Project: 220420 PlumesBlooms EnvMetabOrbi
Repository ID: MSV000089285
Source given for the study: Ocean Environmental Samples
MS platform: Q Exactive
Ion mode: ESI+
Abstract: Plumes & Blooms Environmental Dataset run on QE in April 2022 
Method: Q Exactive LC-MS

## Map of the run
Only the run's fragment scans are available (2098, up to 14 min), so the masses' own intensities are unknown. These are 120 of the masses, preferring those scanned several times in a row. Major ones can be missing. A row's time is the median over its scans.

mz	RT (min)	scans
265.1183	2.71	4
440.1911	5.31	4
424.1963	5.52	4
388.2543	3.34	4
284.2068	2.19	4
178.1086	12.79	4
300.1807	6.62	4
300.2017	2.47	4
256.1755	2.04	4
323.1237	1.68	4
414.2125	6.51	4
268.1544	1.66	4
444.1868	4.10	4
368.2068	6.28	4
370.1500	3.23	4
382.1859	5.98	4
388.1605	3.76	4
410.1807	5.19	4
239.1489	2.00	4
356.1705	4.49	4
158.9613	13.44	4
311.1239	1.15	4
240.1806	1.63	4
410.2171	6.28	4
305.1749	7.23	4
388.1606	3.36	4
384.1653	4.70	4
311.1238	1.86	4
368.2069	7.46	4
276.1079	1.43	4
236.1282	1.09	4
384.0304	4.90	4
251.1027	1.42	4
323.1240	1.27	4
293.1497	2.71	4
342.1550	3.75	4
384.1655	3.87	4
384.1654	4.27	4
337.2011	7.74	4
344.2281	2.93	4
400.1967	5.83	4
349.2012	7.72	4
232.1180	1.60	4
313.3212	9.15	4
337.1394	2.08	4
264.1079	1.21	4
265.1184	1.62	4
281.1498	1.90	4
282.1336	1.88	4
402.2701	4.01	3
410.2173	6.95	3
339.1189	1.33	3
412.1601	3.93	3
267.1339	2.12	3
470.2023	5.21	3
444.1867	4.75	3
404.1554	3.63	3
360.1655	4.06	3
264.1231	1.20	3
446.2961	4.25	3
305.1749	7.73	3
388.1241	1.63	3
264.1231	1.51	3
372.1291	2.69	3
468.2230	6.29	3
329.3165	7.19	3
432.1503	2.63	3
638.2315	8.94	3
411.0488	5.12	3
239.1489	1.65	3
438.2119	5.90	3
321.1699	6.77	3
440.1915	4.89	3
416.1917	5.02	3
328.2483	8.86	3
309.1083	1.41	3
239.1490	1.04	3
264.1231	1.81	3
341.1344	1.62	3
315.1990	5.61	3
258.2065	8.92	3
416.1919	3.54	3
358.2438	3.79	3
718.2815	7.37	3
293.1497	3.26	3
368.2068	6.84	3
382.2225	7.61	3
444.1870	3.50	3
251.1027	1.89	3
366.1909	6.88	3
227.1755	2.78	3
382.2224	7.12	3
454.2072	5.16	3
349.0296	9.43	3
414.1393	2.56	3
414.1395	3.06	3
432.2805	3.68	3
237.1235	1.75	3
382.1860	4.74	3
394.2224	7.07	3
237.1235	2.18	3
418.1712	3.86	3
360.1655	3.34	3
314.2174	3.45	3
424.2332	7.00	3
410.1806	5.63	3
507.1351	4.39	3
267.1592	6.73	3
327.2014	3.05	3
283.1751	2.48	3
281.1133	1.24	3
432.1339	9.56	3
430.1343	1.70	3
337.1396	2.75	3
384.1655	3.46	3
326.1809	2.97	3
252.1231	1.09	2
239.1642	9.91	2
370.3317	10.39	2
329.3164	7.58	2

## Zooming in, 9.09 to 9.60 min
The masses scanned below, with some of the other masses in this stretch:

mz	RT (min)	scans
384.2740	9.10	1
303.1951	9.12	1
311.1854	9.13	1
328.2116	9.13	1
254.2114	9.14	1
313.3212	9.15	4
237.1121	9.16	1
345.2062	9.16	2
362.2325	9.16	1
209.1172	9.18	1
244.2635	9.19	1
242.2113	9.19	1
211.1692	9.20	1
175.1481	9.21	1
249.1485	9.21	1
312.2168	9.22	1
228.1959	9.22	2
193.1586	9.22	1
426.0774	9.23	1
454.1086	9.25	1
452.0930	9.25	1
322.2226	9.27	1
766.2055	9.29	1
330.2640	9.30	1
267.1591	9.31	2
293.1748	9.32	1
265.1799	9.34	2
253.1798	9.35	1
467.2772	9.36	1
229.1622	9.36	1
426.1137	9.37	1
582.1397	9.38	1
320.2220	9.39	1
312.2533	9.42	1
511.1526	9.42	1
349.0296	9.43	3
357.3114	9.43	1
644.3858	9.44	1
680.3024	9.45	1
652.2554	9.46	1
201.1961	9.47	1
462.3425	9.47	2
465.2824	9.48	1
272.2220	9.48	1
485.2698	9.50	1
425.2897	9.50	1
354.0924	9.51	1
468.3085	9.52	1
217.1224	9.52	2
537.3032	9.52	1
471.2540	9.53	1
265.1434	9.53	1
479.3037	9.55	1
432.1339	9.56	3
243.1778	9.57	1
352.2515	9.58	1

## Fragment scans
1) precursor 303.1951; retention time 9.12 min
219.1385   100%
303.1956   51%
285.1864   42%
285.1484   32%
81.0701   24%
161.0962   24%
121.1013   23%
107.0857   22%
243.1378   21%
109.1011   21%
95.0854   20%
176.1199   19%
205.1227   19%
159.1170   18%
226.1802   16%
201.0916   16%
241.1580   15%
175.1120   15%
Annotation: Tentative composition C19H27O3+. A better scan would help confirm this. (p = 0.88).
Annotated peaks: 81.0701 = C6H9+ | 95.0854 = C7H11+ | 107.0857 = C8H11+ loss of C11H16O3 | 109.1011 = C8H13+ loss of C11H14O3 | 121.1013 = C9H13+ loss of C10H14O3 | 159.1170 = C12H15+ loss of C7H12O3 | 161.0962 = C11H13O+ loss of C8H14O2 | 175.1120 = C12H15O+ loss of C7H12O2 | 176.1199 = C12H16O+• | 201.0916 = C13H13O2+ loss of C6H14O | 205.1227 = C13H17O2+ loss of C6H10O | 219.1385 = C14H19O2+ loss of C5H8O | 241.1580 = C17H21O+ loss of C2H6O2 | 243.1378 = C16H19O2+ loss of C3H8O | 303.1956 = C19H27O3+ (precursor)
Ranked candidates for C19H26O3 [M+H]+: 0.13 19-hydroxyandrost-4-ene-3,17-dione, CC12CCC3C(CCC4=CC(=O)CCC43CO)C1CCC2=O | 0.04 CC(C=CC1(O)C(C)=C(C2CCC2)C(=O)CC1(C)C)=CC=O | 0.04 CC1=CCC(C)C2=C(C)C(C)(OC2=O)C(C)(C)C=C(C)C1=O | 0.79 other

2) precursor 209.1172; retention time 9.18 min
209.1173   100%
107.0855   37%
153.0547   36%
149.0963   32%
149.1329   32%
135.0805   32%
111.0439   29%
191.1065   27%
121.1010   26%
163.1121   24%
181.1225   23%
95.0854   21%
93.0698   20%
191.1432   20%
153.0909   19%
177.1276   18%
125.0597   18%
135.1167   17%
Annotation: Composition C12H17O3+; not identified further. (p = 1.00).
Annotated peaks: 93.0698 = C7H9+ loss of C5H8O3 | 95.0854 = C7H11+ loss of C5H6O3 | 107.0855 = C8H11+ loss of C4H6O3 | 111.0439 = C6H7O2+ loss of C6H10O | 121.1010 = C9H13+ loss of C3H4O3 | 125.0597 = C7H9O2+ loss of C5H8O | 135.0805 = C9H11O+ loss of C3H6O2 | 135.1167 = C10H15+ loss of C2H2O3 | 149.0963 = C10H13O+ loss of C2H4O2 | 153.0547 = C8H9O3+ loss of C4H8 | 153.0909 = C9H13O2+ loss of C3H4O | 163.1121 = C11H15O+ loss of CH2O2 | 181.1225 = C11H17O2+ loss of CO | 191.1065 = C12H15O2+ loss of H2O | 209.1173 = C12H17O3+ (precursor)

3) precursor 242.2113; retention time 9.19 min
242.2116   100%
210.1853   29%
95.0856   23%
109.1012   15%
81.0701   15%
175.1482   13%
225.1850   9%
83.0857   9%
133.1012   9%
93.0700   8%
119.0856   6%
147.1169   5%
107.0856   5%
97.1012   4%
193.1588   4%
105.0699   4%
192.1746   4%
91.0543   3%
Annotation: Composition C14H28NO2+; not identified further. (p = 1.00).
Annotated peaks: 81.0701 = C6H9+ loss of C8H19NO2 | 83.0857 = C6H11+ loss of C8H17NO2 | 91.0543 = C7H7+ | 93.0700 = C7H9+ | 95.0856 = C7H11+ loss of C7H17NO2 | 97.1012 = C7H13+ loss of C7H15NO2 | 105.0699 = C8H9+ | 107.0856 = C8H11+ | 109.1012 = C8H13+ loss of C6H15NO2 | 119.0856 = C9H11+ | 133.1012 = C10H13+ | 147.1169 = C11H15+ | 175.1482 = C13H19+ | 192.1746 = C13H22N+ | 193.1588 = C13H21O+ | 210.1853 = C13H24NO+ loss of CH4O | 225.1850 = C14H25O2+ loss of NH3 | 242.2116 = C14H28NO2+ (precursor)

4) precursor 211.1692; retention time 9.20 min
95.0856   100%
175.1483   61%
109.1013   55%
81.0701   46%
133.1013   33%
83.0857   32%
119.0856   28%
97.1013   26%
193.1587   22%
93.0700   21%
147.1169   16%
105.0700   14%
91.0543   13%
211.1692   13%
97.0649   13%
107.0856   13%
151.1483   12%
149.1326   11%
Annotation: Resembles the [M+H-H2O]+ spectrum of 3-hydroxylauric acid (CCCCCCCCCC(O)CC(=O)O, m/z 199.1693); the precursor differs by +C. (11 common, 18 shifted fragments) Ion formula C13H23O2+. The formula is firmer than the structure.
Annotated peaks: 81.0701 = C6H9+ loss of C7H14O2 | 83.0857 = C6H11+ loss of C7H12O2 | 91.0543 = C7H7+ | 93.0700 = C7H9+ loss of C6H14O2 | 95.0856 = C7H11+ loss of C6H12O2 | 97.0649 = C6H9O+ loss of C7H14O | 97.1013 = C7H13+ loss of C6H10O2 | 105.0700 = C8H9+ | 107.0856 = C8H11+ loss of C5H12O2 | 109.1013 = C8H13+ loss of C5H10O2 | 133.1013 = C10H13+ | 147.1169 = C11H15+ | 149.1326 = C11H17+ loss of C2H6O2 | 151.1483 = C11H19+ loss of C2H4O2 | 175.1483 = C13H19+ loss of 2 H2O | 193.1587 = C13H21O+ loss of H2O | 211.1692 = C13H23O2+ (precursor)

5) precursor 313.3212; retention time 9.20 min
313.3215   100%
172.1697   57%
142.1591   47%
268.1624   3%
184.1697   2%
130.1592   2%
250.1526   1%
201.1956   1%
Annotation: Ion C19H41N2O+, likely [M+H]+ of C19H40N2O; structure open. (p = 1.00).
Annotated peaks: 142.1591 = C9H20N+ loss of C10H21NO | 172.1697 = C10H22NO+ loss of C9H19N | 313.3215 = C19H41N2O+ (precursor)
Ranked candidates for C19H40N2O [M+H]+: 0.10 CCCCCCCCNCCC(=O)NCCCCCCCC (in silico) | 0.90 other

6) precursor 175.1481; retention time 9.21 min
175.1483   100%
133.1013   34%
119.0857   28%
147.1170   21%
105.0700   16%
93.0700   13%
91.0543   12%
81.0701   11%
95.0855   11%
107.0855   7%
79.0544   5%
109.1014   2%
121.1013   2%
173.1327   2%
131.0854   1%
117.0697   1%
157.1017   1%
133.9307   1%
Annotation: Composition C13H19+; not identified further. (p = 1.00).
Annotated peaks: 79.0544 = C6H7+ loss of C7H12 | 81.0701 = C6H9+ loss of C7H10 | 91.0543 = C7H7+ loss of C6H12 | 93.0700 = C7H9+ loss of C6H10 | 95.0855 = C7H11+ loss of C6H8 | 105.0700 = C8H9+ loss of C5H10 | 107.0855 = C8H11+ loss of C5H8 | 109.1014 = C8H13+ loss of C5H6 | 119.0857 = C9H11+ loss of C4H8 | 121.1013 = C9H13+ loss of C4H6 | 131.0854 = C10H11+ loss of C3H8 | 133.1013 = C10H13+ loss of C3H6 | 147.1170 = C11H15+ loss of C2H4 | 175.1483 = C13H19+ (precursor)
Ranked candidates for C13H20O [M+H-H2O]+: 0.12 2,5,5-trimethyl-1,3,6,7-tetrahydronaphthalen-2-ol, CC1(O)CC=C2C(=CCCC2(C)C)C1 | 0.03 CC1=CC2=CC(O)CC(C)(C)C2CC1 (in silico) | 0.85 other

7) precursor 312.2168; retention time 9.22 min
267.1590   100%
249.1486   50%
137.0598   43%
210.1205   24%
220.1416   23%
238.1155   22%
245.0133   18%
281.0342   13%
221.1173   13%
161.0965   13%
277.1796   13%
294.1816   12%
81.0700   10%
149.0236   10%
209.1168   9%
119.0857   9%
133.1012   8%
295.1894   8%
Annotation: Ion C17H30NO4+, likely [M+NH4]+ of C17H26O4; structure open. (p = 0.92).
Annotated peaks: 81.0700 = C6H9+ | 119.0857 = C9H11+ loss of C8H19NO4 | 133.1012 = C10H13+ loss of C7H17NO4 | 137.0598 = C8H9O2+ loss of C9H21NO2 | 149.0236 = C8H5O3+ | 161.0965 = C11H13O+ | 209.1168 = C12H17O3+ loss of C5H13NO | 249.1486 = C15H21O3+ | 267.1590 = C15H23O4+ loss of C2H7N | 277.1796 = C17H25O3+ loss of H2O + NH3

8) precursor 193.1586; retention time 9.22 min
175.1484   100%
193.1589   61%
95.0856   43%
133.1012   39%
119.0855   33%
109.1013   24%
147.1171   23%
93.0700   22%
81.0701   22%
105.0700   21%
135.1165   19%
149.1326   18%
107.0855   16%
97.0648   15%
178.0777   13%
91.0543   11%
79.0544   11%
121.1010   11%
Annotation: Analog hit: 12-Hydroxy lauric acid | O=C(O)CCCCCCCCCCCO | [M+H-2H2O]+ | delta +12.0000 | +C. 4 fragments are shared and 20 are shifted. Ion formula C13H21O+. Treat the relationship as a lead only.
Annotated peaks: 79.0544 = C6H7+ loss of C7H14O | 81.0701 = C6H9+ loss of C7H12O | 91.0543 = C7H7+ loss of C6H14O | 93.0700 = C7H9+ loss of C6H12O | 95.0856 = C7H11+ loss of C6H10O | 97.0648 = C6H9O+ loss of C7H12 | 105.0700 = C8H9+ loss of C5H12O | 107.0855 = C8H11+ loss of C5H10O | 109.1013 = C8H13+ loss of C5H8O | 119.0855 = C9H11+ loss of C4H10O | 121.1010 = C9H13+ loss of C4H8O | 133.1012 = C10H13+ loss of C3H8O | 135.1165 = C10H15+ loss of C3H6O | 147.1171 = C11H15+ loss of C2H6O | 149.1326 = C11H17+ loss of C2H4O | 175.1484 = C13H19+ loss of H2O | 193.1589 = C13H21O+ (precursor)

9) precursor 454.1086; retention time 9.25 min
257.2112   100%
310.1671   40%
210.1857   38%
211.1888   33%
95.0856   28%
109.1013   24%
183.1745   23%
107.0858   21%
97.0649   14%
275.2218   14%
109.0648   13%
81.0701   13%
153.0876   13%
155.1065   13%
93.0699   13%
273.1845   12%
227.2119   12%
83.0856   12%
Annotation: Fragments with one fitting formula: 155.1065 C9H15O2+, 109.1013 C8H13+, 109.0648 C7H9O+, 107.0858 C8H11+, 97.0649 C6H9O+, 95.0856 C7H11+, 93.0699 C7H9+, 83.0856 C6H11+, 81.0701 C6H9+.

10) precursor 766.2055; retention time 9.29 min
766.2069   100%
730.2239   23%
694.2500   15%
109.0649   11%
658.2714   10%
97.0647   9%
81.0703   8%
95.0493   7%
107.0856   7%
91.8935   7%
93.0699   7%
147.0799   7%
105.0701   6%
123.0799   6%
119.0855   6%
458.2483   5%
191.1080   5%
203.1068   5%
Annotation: Fragments with one fitting formula: 119.0855 C9H11+, 109.0649 C7H9O+, 107.0856 C8H11+, 105.0701 C8H9+, 97.0647 C6H9O+, 95.0493 C6H7O+, 93.0699 C7H9+, 81.0703 C6H9+.

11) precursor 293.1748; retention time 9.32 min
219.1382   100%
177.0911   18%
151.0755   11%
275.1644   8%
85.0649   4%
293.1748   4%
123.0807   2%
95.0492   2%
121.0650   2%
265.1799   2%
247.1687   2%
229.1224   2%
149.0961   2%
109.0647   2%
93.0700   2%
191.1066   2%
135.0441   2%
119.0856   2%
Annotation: Composition C17H25O4+; not identified further. (p = 1.00).
Annotated peaks: 85.0649 = C5H9O+ | 151.0755 = C9H11O2+ loss of C8H14O2 | 177.0911 = C11H13O2+ loss of C6H12O2 | 219.1382 = C14H19O2+ loss of C3H6O2 | 275.1644 = C17H23O3+ loss of H2O | 293.1748 = C17H25O4+ (precursor)

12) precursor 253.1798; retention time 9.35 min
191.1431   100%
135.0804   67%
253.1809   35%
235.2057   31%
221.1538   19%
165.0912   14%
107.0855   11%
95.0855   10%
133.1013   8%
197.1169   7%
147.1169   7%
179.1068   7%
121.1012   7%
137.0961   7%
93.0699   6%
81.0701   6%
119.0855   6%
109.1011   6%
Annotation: Ion C15H25O3+, likely [M+H]+ of C15H24O3; structure open. (p = 0.95).
Annotated peaks: 81.0701 = C6H9+ loss of C9H16O3 | 93.0699 = C7H9+ loss of C8H16O3 | 95.0855 = C7H11+ loss of C8H14O3 | 107.0855 = C8H11+ loss of C7H14O3 | 109.1011 = C8H13+ loss of C7H12O3 | 119.0855 = C9H11+ loss of C6H14O3 | 121.1012 = C9H13+ loss of C6H12O3 | 133.1013 = C10H13+ loss of C5H12O3 | 135.0804 = C9H11O+ loss of C6H14O2 | 137.0961 = C9H13O+ loss of C6H12O2 | 147.1169 = C11H15+ loss of C4H10O3 | 165.0912 = C10H13O2+ loss of C5H12O | 179.1068 = C11H15O2+ loss of C4H10O | 191.1431 = C13H19O+ loss of C2H6O2 | 197.1169 = C11H17O3+ loss of C4H8 | 221.1538 = C14H21O2+ loss of CH4O | 253.1809 = C15H25O3+ (precursor)

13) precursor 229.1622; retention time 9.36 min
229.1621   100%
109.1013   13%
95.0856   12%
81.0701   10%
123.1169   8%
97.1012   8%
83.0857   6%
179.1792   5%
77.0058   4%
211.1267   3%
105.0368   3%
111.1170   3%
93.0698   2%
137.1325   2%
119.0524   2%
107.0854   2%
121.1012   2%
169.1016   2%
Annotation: Ion C13H25OS+, likely [M+H]+ of C13H24OS; structure open. (p = 0.91).
Annotated peaks: 77.0058 = C2H5OS+ loss of C11H20 | 81.0701 = C6H9+ loss of C7H16OS | 83.0857 = C6H11+ loss of C7H14OS | 93.0698 = C7H9+ | 95.0856 = C7H11+ loss of C6H14OS | 97.1012 = C7H13+ loss of C6H12OS | 105.0368 = C4H9OS+ loss of C9H16 | 107.0854 = C8H11+ | 109.1013 = C8H13+ loss of C5H12OS | 111.1170 = C8H15+ loss of C5H10OS | 119.0524 = C5H11OS+ loss of C8H14 | 121.1012 = C9H13+ | 123.1169 = C9H15+ loss of C4H10OS | 137.1325 = C10H17+ loss of C3H8OS | 179.1792 = C13H23+ loss of H2OS | 229.1621 = C13H25OS+ (precursor)

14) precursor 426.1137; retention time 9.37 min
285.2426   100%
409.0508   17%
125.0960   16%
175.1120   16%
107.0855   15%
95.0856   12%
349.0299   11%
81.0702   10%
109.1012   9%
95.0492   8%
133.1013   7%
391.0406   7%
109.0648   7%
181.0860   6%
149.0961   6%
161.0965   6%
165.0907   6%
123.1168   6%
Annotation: Fragments with one fitting formula: 149.0961 C10H13O+, 133.1013 C10H13+, 125.0960 C8H13O+, 123.1168 C9H15+, 109.1012 C8H13+, 109.0648 C7H9O+, 107.0855 C8H11+, 95.0856 C7H11+, 95.0492 C6H7O+, 81.0702 C6H9+.

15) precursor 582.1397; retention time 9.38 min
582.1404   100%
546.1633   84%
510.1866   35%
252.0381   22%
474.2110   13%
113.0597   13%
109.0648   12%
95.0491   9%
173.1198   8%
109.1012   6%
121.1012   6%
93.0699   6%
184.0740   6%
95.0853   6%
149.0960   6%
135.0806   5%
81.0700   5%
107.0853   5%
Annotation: Neutral losses: HCl to 546.1633. Fragments with one fitting formula: 149.0960 C10H13O+, 135.0806 C9H11O+, 121.1012 C9H13+, 113.0597 C6H9O2+, 109.1012 C8H13+, 109.0648 C7H9O+, 107.0853 C8H11+, 95.0853 C7H11+, 95.0491 C6H7O+, 93.0699 C7H9+, 81.0700 C6H9+.

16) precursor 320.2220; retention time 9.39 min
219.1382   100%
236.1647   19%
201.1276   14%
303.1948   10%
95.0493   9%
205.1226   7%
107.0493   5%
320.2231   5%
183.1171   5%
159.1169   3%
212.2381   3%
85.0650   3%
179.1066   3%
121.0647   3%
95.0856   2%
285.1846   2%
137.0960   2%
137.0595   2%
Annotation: Composition C19H30NO3+; not identified further. (p = 0.99).
Annotated peaks: 95.0493 = C6H7O+ | 107.0493 = C7H7O+ | 201.1276 = C14H17O+ loss of C5H13NO2 | 205.1226 = C13H17O2+ loss of C6H13NO | 219.1382 = C14H19O2+ loss of C5H11NO | 236.1647 = C14H22NO2+ loss of C5H8O | 303.1948 = C19H27O3+ loss of NH3 | 320.2231 = C19H30NO3+ (precursor)

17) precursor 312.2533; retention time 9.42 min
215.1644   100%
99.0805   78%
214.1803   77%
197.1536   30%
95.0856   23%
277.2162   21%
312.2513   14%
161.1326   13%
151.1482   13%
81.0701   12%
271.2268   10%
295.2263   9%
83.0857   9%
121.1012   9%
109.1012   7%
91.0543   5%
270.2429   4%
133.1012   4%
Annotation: Composition C18H34NO3+; not identified further. (p = 0.99).
Annotated peaks: 81.0701 = C6H9+ | 83.0857 = C6H11+ | 91.0543 = C7H7+ | 95.0856 = C7H11+ | 99.0805 = C6H11O+ | 109.1012 = C8H13+ | 121.1012 = C9H13+ loss of C9H21NO3 | 133.1012 = C10H13+ | 151.1482 = C11H19+ loss of C7H15NO3 | 161.1326 = C12H17+ | 197.1536 = C12H21O2+ loss of C6H13NO | 214.1803 = C12H24NO2+ loss of C6H10O | 215.1644 = C12H23O3+ loss of C6H11N | 270.2429 = C16H32NO2+ loss of C2H2O | 271.2268 = C16H31O3+ loss of C2H3N | 277.2162 = C18H29O2+ loss of H2O + NH3 | 295.2263 = C18H31O3+ loss of NH3 | 312.2513 = C18H34NO3+ (precursor)

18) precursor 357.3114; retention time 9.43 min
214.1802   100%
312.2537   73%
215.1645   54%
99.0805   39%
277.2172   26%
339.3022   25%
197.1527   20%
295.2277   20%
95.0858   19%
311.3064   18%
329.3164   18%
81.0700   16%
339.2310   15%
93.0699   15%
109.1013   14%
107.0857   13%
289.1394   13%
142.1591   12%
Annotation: Composition C20H41N2O3+; not identified further. (p = 0.98).
Annotated peaks: 81.0700 = C6H9+ | 93.0699 = C7H9+ | 95.0858 = C7H11+ | 99.0805 = C6H11O+ | 107.0857 = C8H11+ | 109.1013 = C8H13+ | 142.1591 = C9H20N+ | 214.1802 = C12H24NO2+ loss of C8H17NO | 215.1645 = C12H23O3+ loss of C8H18N2 | 311.3064 = C19H39N2O+ loss of CH2O2 | 312.2537 = C18H34NO3+ loss of C2H7N | 329.3164 = C19H41N2O2+ loss of CO

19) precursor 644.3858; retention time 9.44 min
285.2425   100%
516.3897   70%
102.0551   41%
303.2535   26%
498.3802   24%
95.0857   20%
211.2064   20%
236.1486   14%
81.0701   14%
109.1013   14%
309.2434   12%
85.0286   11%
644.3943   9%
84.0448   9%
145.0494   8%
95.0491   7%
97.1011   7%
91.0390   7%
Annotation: Composition C29H58NO14+; not identified further. (p = 0.99). Class: Glycerolipids.
Annotated peaks: 81.0701 = C6H9+ | 85.0286 = C4H5O2+ | 91.0390 = C3H7O3+ | 95.0491 = C6H7O+ | 95.0857 = C7H11+ | 97.1011 = C7H13+ | 109.1013 = C8H13+ | 145.0494 = C6H9O4+ | 211.2064 = C14H27O+ | 236.1486 = C10H22NO5+ | 285.2425 = C17H33O3+ | 303.2535 = C17H35O4+ | 309.2434 = C19H33O3+ | 498.3802 = C28H52NO6+

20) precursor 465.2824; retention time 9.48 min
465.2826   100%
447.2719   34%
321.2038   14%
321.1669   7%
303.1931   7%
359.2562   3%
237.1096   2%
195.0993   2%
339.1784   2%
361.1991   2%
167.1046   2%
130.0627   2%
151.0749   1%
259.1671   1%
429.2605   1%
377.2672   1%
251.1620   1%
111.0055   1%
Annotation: Ion C24H42NaO7+, likely [M+Na]+ of C24H42O7; structure open. (p = 0.98).
Annotated peaks: 167.1046 = C8H16NaO2+ | 195.0993 = C9H16NaO3+ | 237.1096 = C11H18NaO4+ | 303.1931 = C17H28NaO3+ loss of C7H14O4 | 321.1669 = C16H26NaO5+ loss of C8H16O2 | 321.2038 = C17H30NaO4+ loss of C7H12O3 | 339.1784 = C16H28NaO6+ loss of C8H14O | 359.2562 = C21H36NaO3+ loss of C3H6O4 | 361.1991 = C19H30NaO5+ loss of C5H12O2 | 447.2719 = C24H40NaO6+ loss of H2O | 465.2826 = C24H42NaO7+ (precursor)

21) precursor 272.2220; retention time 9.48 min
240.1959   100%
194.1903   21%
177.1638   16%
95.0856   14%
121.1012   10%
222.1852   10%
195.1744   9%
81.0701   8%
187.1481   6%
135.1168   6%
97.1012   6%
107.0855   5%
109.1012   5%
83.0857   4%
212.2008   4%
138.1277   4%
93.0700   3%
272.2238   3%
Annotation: Composition C15H30NO3+; not identified further. (p = 1.00).
Annotated peaks: 81.0701 = C6H9+ loss of C9H21NO3 | 83.0857 = C6H11+ loss of C9H19NO3 | 95.0856 = C7H11+ loss of C8H19NO3 | 97.1012 = C7H13+ loss of C8H17NO3 | 107.0855 = C8H11+ | 109.1012 = C8H13+ loss of C7H17NO3 | 121.1012 = C9H13+ | 135.1168 = C10H15+ | 177.1638 = C13H21+ | 187.1481 = C14H19+ | 194.1903 = C13H24N+ loss of C2H6O3 | 195.1744 = C13H23O+ loss of C2H7NO2 | 222.1852 = C14H24NO+ | 240.1959 = C14H26NO2+ loss of CH4O | 272.2238 = C15H30NO3+ (precursor)

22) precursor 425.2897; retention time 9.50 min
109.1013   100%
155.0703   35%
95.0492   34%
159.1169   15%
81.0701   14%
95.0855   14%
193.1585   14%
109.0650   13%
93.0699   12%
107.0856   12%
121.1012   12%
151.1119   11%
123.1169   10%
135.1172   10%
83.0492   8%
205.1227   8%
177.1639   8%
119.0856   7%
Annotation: Composition C24H41O6+; not identified further. (p = 1.00).
Annotated peaks: 81.0701 = C6H9+ | 83.0492 = C5H7O+ | 93.0699 = C7H9+ | 95.0492 = C6H7O+ | 95.0855 = C7H11+ | 107.0856 = C8H11+ | 109.0650 = C7H9O+ | 109.1013 = C8H13+ | 119.0856 = C9H11+ | 121.1012 = C9H13+ | 123.1169 = C9H15+ | 135.1172 = C10H15+ | 151.1119 = C10H15O+ | 155.0703 = C8H11O3+ | 159.1169 = C12H15+ | 177.1639 = C13H21+ | 193.1585 = C13H21O+ | 205.1227 = C13H17O2+

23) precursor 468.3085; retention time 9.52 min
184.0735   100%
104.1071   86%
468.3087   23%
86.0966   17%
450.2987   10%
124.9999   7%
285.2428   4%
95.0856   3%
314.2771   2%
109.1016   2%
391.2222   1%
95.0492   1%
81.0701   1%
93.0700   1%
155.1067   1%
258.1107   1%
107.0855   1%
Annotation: lysophosphatidylcholine; LPC 14:0; C22H46NO7P; [M+H]+. The spectrum gives chain length, not branching or attachment site.
Annotated peaks: 86.0966 = C5H12N+ | 104.1071 = C5H14NO+ | 124.9999 = C2H6O4P+ | 184.0735 = C5H15NO4P+ | 450.2987 = C22H45NO6P+ loss of H2O | 468.3087 = C22H47NO7P+ (precursor)

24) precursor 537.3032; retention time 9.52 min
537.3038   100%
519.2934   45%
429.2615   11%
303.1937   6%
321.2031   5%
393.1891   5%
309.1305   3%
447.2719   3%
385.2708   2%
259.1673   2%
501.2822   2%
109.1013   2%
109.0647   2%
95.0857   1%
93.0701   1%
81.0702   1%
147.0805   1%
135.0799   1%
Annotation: Ion C27H46NaO9+, likely [M+Na]+ of C27H46O9; structure open. (p = 0.96).
Annotated peaks: 259.1673 = C15H24NaO2+ | 303.1937 = C17H28NaO3+ | 309.1305 = C14H22NaO6+ | 321.2031 = C17H30NaO4+ | 385.2708 = C23H38NaO3+ loss of C4H8O6 | 393.1891 = C19H30NaO7+ loss of C8H16O2 | 429.2615 = C24H38NaO5+ loss of C3H8O4 | 447.2719 = C24H40NaO6+ loss of C3H6O3 | 519.2934 = C27H44NaO8+ loss of H2O | 537.3038 = C27H46NaO9+ (precursor)

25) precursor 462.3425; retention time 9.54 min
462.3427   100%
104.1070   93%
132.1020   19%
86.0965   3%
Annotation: Tentatively LDGCC 14:0, CCCCCCCCCCCCCC(=O)OCC(O)COC(OCC[N+](C)(C)C)C(=O)[O-] or a related isomer (C24H47NO7, [M+H]+). (p = 0.63).
Annotated peaks: 104.1070 = C5H14NO+ | 132.1020 = C6H14NO2+ | 462.3427 = C24H48NO7+ (precursor)

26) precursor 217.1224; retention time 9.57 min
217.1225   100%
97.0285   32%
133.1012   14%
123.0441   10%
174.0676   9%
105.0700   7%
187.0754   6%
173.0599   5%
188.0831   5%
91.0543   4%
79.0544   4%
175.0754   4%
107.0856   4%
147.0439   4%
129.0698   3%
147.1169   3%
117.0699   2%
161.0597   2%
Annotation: Composition C14H17O2+; not identified further. (p = 1.00).
Annotated peaks: 79.0544 = C6H7+ loss of C8H10O2 | 91.0543 = C7H7+ loss of C7H10O2 | 97.0285 = C5H5O2+ loss of C9H12 | 105.0700 = C8H9+ loss of C6H8O2 | 107.0856 = C8H11+ loss of C6H6O2 | 117.0699 = C9H9+ loss of C5H8O2 | 123.0441 = C7H7O2+ loss of C7H10 | 129.0698 = C10H9+ loss of C4H8O2 | 133.1012 = C10H13+ loss of C4H4O2 | 147.0439 = C9H7O2+ loss of C5H10 | 147.1169 = C11H15+ loss of C3H2O2 | 161.0597 = C10H9O2+ loss of C4H8 | 173.0599 = C11H9O2+ loss of C3H8 | 174.0676 = C11H10O2+• | 175.0754 = C11H11O2+ loss of C3H6 | 187.0754 = C12H11O2+ loss of C2H6 | 188.0831 = C12H12O2+• | 217.1225 = C14H17O2+ (precursor)

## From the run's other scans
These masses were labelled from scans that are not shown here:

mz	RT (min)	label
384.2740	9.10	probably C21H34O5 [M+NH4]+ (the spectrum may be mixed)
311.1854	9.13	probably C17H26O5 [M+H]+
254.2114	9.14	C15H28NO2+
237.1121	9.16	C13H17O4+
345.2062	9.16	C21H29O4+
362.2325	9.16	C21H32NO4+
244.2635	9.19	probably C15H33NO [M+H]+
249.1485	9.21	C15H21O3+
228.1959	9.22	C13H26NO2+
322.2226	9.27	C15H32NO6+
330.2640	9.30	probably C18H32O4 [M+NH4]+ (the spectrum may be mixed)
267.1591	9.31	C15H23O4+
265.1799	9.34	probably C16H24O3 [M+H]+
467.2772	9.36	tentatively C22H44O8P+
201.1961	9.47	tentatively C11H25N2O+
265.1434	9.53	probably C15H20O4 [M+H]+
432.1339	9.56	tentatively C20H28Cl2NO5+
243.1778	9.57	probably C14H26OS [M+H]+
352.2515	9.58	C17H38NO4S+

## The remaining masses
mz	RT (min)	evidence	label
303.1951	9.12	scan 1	tentatively C19H27O3+
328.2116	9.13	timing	probably [M+NH4]+ of the molecule that gives 311.1854 (C17H26O5)
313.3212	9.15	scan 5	probably C19H40N2O [M+H]+
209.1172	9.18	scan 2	C12H17O3+
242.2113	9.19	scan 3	C14H28NO2+
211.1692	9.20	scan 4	C13H23O2+
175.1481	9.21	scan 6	C13H19+
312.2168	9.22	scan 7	probably C17H26O4 [M+NH4]+
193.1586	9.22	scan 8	C13H21O+
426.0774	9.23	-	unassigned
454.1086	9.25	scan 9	unassigned
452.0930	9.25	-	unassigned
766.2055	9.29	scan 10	unassigned
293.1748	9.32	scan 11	C17H25O4+
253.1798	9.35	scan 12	probably C15H24O3 [M+H]+
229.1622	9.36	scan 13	probably C13H24OS [M+H]+
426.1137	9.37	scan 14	unassigned
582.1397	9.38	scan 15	unassigned
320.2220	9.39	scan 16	C19H30NO3+
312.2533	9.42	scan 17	C18H34NO3+
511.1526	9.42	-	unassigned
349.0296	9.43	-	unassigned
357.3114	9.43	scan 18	C20H41N2O3+
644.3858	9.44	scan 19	C29H58NO14+
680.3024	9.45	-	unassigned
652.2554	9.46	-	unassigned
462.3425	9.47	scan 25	tentatively LDGCC 14:0 or an isomer, C24H47NO7 [M+H]+
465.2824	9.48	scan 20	probably C24H42O7 [M+Na]+
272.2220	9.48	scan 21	C15H30NO3+
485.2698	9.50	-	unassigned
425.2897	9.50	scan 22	C24H41O6+
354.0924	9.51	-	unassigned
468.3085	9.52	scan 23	LPC 14:0, C22H46NO7P [M+H]+
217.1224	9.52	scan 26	C14H17O2+
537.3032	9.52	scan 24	probably C27H46O9 [M+Na]+
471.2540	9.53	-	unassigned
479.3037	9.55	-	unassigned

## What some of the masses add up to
- At 9.13 min, 2 masses probably come from one molecule, C17H26O5: 311.1854 [M+H]+ and 328.2116 [M+NH4]+.